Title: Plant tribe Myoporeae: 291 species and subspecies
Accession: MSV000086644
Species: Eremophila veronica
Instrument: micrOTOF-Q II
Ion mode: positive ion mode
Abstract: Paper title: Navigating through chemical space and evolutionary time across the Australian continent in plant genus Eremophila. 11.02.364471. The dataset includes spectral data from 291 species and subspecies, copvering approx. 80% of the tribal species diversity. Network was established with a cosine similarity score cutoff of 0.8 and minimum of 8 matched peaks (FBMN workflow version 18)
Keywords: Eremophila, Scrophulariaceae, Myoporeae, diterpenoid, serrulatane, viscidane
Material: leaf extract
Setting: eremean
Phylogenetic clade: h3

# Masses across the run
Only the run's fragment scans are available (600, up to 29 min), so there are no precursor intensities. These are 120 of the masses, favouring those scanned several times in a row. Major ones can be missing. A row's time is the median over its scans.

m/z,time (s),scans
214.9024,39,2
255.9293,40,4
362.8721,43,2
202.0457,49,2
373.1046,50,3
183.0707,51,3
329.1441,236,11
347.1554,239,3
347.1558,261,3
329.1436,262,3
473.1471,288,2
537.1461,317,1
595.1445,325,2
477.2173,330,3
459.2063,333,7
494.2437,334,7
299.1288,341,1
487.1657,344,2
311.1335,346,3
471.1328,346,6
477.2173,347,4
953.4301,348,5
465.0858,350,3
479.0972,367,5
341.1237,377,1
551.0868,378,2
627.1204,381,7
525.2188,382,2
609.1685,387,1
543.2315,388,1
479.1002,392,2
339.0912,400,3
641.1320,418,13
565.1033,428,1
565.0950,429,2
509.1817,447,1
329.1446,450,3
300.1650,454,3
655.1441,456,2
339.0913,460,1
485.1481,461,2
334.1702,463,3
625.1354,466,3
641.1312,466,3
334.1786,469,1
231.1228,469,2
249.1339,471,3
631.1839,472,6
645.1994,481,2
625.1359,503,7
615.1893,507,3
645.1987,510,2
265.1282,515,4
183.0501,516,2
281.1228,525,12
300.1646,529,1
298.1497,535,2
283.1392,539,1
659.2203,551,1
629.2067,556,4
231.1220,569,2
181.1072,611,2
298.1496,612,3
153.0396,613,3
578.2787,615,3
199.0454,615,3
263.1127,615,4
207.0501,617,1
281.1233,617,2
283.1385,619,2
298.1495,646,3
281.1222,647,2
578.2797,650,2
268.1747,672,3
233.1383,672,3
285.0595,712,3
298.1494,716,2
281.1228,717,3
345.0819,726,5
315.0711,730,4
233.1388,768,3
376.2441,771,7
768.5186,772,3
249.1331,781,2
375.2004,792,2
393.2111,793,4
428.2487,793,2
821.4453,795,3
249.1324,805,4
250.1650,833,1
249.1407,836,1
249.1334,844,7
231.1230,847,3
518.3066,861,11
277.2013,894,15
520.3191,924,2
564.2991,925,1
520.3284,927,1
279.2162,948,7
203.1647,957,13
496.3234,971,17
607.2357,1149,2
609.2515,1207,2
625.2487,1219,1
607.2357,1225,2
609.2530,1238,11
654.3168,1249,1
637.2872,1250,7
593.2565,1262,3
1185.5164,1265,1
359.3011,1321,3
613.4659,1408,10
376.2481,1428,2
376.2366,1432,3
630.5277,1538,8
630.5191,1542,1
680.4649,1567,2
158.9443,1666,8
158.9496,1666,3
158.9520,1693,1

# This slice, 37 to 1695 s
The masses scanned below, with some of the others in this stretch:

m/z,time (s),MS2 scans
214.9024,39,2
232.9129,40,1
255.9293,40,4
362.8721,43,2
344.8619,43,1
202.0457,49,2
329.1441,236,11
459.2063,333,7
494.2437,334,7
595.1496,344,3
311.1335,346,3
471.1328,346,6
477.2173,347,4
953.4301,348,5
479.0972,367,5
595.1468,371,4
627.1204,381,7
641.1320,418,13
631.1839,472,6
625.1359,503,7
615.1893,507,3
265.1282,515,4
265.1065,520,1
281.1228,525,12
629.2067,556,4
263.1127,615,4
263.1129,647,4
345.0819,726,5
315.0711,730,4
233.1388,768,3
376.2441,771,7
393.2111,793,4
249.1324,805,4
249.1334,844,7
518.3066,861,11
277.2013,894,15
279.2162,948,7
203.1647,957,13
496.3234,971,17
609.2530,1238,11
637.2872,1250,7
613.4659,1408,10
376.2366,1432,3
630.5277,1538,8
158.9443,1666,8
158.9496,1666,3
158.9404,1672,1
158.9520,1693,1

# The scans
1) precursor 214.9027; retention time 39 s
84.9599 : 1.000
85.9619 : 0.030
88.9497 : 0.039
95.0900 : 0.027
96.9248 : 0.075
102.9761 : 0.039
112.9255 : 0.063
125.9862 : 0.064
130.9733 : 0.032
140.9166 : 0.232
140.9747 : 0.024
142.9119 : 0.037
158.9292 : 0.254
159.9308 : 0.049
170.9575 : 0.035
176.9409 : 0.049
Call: Likely inorganic or metal-containing ion. Estimated probability 0.80.

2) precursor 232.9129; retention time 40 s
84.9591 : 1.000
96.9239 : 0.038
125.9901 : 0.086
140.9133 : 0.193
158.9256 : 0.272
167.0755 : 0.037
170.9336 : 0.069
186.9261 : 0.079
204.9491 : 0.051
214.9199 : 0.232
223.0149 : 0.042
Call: Likely inorganic or metal-containing ion. Estimated probability 0.80.

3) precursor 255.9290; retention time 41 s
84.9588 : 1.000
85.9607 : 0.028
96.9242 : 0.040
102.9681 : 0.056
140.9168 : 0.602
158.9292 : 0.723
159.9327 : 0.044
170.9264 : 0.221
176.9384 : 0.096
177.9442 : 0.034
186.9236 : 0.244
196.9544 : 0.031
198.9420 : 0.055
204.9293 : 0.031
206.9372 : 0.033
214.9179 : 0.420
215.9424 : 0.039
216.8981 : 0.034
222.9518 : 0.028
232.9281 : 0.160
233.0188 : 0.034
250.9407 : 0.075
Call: Likely inorganic or metal-containing ion. Estimated probability 0.80.

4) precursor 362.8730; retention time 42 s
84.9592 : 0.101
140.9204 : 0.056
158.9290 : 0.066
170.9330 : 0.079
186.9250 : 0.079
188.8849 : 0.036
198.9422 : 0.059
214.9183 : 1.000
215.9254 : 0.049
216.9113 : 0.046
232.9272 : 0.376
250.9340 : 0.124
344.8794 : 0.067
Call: Likely inorganic or metal-containing ion. Estimated probability 0.80.

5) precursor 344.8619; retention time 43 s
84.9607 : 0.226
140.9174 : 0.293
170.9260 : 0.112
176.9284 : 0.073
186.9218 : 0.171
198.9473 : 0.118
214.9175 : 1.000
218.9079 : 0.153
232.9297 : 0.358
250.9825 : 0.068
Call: Likely inorganic or metal-containing ion. Estimated probability 0.80.

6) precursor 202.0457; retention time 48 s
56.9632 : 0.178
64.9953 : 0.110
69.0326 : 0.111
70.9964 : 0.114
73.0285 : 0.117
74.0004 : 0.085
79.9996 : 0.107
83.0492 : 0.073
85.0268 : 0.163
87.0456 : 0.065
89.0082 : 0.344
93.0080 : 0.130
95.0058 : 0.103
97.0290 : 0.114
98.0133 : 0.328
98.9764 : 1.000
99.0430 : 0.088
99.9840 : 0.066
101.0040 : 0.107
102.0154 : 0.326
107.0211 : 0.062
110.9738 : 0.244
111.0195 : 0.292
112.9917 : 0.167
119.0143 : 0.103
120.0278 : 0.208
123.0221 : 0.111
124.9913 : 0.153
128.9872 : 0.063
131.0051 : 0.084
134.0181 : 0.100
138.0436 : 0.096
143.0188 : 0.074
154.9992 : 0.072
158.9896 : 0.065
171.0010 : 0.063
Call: Reads as calcium adduct ion (CaC6H14N2OS+). Estimated probability 0.52.

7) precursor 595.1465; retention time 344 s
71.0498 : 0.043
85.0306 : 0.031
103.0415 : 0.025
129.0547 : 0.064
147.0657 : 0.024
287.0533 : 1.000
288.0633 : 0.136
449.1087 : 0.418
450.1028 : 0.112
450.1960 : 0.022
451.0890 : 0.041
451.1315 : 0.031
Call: C30H27O13+; most likely C30H26O13 as [M+H]+. No structure assigned. Estimated probability 0.73.
Ranked candidates for C30H26O13 [M+H]+: Tiliroside, O=C(C=Cc1ccc(O)cc1)OCC1OC(Oc2c(-c3ccc(O)cc3)oc3cc(O)cc(O)c3c2=O)C(O)C(O)C1O (0.10); buddlenoid A, O=C(C=Cc1ccc(O)cc1)OCC1OC(Oc2cc(O)c3c(=O)c(O)c(-c4ccc(O)cc4)oc3c2)C(O)C(O)C1O (0.05); O=C(C=Cc1ccc(O)cc1)OCC1OC(Oc2cc3c(O)cc(=O)cc-3oc2-c2ccc(O)c(O)c2)C(O)C(O)C1O (0.04); 7-O-(4-Hydroxycinnamoyl) astragalin, O=C(C=Cc1ccc(O)cc1)Oc1cc(O)c2c(=O)c(OC3OC(CO)C(O)C(O)C3O)c(-c3ccc(O)cc3)oc2c1 (0.03); other (0.78)

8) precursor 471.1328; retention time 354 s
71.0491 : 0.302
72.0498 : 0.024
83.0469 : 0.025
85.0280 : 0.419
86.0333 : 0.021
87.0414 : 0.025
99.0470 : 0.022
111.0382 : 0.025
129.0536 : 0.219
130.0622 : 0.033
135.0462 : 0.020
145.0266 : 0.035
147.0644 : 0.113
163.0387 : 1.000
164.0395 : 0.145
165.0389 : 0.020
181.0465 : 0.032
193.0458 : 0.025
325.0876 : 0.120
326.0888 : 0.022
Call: Likely metal adduct ion. Estimated probability 0.58.

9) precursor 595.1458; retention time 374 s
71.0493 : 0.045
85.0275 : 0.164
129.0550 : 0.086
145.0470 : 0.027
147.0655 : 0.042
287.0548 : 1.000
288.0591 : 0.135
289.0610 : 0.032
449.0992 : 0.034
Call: [M+H]+ of C30H26O13; a weak lead is Tiliroside, O=C(C=Cc1ccc(O)cc1)OCC1OC(Oc2c(-c3ccc(O)cc3)oc3cc(O)cc(O)c3c2=O)C(O)C(O)C1O or something close to it. Estimated probability 0.66.
Ranked candidates for C30H26O13 [M+H]+: Tiliroside, O=C(C=Cc1ccc(O)cc1)OCC1OC(Oc2c(-c3ccc(O)cc3)oc3cc(O)cc(O)c3c2=O)C(O)C(O)C1O (0.38); other (0.62)

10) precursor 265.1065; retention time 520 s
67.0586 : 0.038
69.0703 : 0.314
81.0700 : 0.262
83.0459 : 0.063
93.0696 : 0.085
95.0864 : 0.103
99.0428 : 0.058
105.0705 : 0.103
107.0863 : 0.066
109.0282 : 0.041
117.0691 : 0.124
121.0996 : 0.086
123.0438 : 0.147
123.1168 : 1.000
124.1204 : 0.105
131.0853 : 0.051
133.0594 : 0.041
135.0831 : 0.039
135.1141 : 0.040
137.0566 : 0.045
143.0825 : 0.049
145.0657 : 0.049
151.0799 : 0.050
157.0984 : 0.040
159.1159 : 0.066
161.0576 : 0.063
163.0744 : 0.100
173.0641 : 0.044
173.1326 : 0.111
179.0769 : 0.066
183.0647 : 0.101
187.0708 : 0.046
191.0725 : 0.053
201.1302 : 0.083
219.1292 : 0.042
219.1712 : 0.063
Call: Tentative composition C14H17O5+. Estimated probability 0.55.

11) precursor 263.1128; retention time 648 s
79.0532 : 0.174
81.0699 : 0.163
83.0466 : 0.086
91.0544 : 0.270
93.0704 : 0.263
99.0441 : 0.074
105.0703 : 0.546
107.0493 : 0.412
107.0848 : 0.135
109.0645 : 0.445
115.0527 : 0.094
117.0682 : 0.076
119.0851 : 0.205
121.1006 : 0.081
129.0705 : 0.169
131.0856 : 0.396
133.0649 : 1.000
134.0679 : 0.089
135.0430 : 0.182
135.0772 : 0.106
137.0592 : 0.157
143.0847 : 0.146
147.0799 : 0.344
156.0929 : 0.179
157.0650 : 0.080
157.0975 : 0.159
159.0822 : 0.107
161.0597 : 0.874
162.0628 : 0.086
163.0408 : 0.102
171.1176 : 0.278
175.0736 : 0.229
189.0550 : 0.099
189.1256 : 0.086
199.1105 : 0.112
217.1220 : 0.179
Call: Tentative composition C11H19O7+. This scan alone may not settle the call. Estimated probability 0.67.

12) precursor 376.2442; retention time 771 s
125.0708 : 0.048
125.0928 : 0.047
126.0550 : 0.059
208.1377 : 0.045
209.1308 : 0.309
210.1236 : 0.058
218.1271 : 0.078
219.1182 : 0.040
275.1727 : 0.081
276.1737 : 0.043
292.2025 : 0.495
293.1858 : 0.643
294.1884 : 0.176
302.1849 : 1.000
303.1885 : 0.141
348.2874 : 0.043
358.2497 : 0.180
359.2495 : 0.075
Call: Tentative composition C22H34NO4+. This scan alone may not settle the call. Estimated probability 0.83.

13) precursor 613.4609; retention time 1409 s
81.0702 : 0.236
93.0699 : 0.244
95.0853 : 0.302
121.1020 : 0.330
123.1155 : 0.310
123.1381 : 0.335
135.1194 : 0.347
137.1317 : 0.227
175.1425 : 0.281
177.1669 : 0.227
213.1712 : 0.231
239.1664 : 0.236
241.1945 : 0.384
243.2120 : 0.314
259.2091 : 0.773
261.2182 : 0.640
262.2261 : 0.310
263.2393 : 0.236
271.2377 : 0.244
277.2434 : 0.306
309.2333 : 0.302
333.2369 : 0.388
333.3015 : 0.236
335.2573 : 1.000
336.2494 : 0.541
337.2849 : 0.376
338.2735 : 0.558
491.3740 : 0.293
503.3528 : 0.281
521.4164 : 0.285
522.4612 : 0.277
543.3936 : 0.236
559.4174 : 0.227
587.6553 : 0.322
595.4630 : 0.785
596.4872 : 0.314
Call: Tentative composition C35H65O8+. This scan alone may not settle the call. Estimated probability 0.71.
Ranked candidates for C35H64O8 [M+H]+: Annopentocin A, CCCCCCCCCCCCC(O)C(O)CCC(O)C1CCC(CC(O)CCCCCC(O)CC2=CC(C)OC2=O)O1 (0.20); CCCCCCCCCCCCC(O)C1CCC(C(O)CCCCC(O)CCCCCC(O)CC2=CC(C)(O)OC2=O)O1 (0.05); Annomuricin B, CCCCCCCCCCCCC(O)C1CCC(C(O)CCCC(O)C(O)CCCCCC(O)CC2=CC(C)OC2=O)O1 (0.05); CCCCCCCCC(O)C(O)CCC(O)C1CCC(C(O)CCCCCCCCCCC(O)CC2=CC(C)OC2=O)O1 (0.04); other (0.66)

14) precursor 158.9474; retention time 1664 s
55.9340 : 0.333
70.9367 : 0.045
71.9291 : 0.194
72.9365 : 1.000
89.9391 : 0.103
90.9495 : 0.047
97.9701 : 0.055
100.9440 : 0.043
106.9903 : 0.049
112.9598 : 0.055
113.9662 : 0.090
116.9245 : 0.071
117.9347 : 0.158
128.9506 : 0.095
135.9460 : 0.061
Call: Likely inorganic or metal-containing ion. Estimated probability 0.80.

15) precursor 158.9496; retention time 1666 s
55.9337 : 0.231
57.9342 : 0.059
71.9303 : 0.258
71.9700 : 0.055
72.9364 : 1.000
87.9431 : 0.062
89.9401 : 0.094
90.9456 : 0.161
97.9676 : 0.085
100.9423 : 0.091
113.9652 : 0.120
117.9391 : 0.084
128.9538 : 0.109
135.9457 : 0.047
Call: Likely inorganic or metal-containing ion. Estimated probability 0.80.

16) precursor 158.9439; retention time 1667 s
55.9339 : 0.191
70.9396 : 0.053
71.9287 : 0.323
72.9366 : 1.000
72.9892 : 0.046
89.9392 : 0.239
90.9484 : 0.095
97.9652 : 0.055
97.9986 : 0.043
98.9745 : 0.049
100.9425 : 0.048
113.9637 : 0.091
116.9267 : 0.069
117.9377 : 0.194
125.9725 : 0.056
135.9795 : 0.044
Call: Likely inorganic or metal-containing ion. Estimated probability 0.80.

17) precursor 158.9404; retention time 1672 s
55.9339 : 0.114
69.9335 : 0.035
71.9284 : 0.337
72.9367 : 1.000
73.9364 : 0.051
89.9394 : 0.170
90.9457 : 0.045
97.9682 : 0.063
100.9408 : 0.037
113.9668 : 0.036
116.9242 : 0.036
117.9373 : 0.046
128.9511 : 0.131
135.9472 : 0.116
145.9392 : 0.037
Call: Likely inorganic or metal-containing ion. Estimated probability 0.80.

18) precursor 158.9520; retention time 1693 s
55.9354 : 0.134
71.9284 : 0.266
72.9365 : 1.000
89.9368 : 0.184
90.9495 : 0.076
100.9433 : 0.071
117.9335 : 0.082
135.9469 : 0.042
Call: Likely inorganic or metal-containing ion. Estimated probability 0.80.

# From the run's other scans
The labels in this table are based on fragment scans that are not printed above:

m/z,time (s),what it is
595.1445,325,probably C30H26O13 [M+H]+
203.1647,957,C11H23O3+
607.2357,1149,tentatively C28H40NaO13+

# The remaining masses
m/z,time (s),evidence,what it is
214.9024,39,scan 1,probably an inorganic or metal-containing ion
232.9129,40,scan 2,probably an inorganic or metal-containing ion
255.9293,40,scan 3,probably an inorganic or metal-containing ion
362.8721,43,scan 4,probably an inorganic or metal-containing ion
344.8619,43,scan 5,probably an inorganic or metal-containing ion
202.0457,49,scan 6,probably a calcium adduct ion
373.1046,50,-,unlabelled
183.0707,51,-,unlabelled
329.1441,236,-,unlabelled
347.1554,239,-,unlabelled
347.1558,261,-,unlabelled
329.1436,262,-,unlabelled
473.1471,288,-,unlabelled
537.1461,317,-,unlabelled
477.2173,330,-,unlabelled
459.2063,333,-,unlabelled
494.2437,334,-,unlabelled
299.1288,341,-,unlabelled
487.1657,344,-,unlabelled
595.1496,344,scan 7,probably C30H26O13 [M+H]+
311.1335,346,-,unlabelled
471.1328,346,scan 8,probably a metal adduct ion
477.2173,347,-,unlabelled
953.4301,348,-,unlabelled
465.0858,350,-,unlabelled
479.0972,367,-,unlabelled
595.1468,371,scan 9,"tentatively Tiliroside or an isomer, C30H26O13 [M+H]+"
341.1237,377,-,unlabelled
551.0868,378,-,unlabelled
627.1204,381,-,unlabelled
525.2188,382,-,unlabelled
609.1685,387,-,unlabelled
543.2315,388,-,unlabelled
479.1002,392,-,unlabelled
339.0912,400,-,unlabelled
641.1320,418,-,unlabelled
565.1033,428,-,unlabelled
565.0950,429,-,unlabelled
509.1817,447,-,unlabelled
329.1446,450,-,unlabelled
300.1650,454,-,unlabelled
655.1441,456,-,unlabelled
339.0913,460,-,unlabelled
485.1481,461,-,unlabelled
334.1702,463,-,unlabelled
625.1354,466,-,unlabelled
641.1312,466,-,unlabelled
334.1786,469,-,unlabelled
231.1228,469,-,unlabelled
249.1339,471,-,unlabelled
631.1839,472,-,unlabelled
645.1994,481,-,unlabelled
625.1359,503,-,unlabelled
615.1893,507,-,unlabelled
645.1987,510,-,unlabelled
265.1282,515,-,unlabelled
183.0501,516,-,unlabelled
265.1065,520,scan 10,tentatively C14H17O5+
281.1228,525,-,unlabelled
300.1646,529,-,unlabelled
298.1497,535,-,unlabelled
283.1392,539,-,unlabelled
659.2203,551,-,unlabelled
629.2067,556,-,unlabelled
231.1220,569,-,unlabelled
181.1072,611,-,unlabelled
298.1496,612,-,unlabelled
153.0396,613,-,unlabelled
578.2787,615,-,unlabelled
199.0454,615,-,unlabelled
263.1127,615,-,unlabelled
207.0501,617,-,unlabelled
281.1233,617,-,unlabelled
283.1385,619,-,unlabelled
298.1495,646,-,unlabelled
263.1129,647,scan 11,tentatively C11H19O7+
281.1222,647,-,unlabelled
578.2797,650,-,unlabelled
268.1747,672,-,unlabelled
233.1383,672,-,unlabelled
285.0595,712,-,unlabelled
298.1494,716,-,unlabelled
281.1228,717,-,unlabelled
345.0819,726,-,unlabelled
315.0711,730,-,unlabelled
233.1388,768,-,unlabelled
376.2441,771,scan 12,tentatively C22H34NO4+
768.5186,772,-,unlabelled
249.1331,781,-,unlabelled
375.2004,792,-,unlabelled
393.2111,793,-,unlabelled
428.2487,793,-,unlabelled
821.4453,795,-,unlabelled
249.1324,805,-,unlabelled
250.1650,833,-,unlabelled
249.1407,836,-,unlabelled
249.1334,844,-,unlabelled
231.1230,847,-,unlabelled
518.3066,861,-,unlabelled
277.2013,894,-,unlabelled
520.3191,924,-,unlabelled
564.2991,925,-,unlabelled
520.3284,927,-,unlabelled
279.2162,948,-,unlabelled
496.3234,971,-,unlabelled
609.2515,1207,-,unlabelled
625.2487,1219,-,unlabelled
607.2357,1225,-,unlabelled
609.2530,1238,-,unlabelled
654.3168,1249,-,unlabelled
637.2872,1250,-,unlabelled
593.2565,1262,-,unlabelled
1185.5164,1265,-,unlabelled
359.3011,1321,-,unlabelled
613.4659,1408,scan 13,tentatively C35H65O8+
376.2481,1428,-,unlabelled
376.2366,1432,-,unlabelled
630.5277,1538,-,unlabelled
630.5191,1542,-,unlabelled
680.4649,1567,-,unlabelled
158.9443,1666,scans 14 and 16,probably an inorganic or metal-containing ion
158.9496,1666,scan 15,probably an inorganic or metal-containing ion
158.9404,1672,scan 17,probably an inorganic or metal-containing ion
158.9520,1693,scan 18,probably an inorganic or metal-containing ion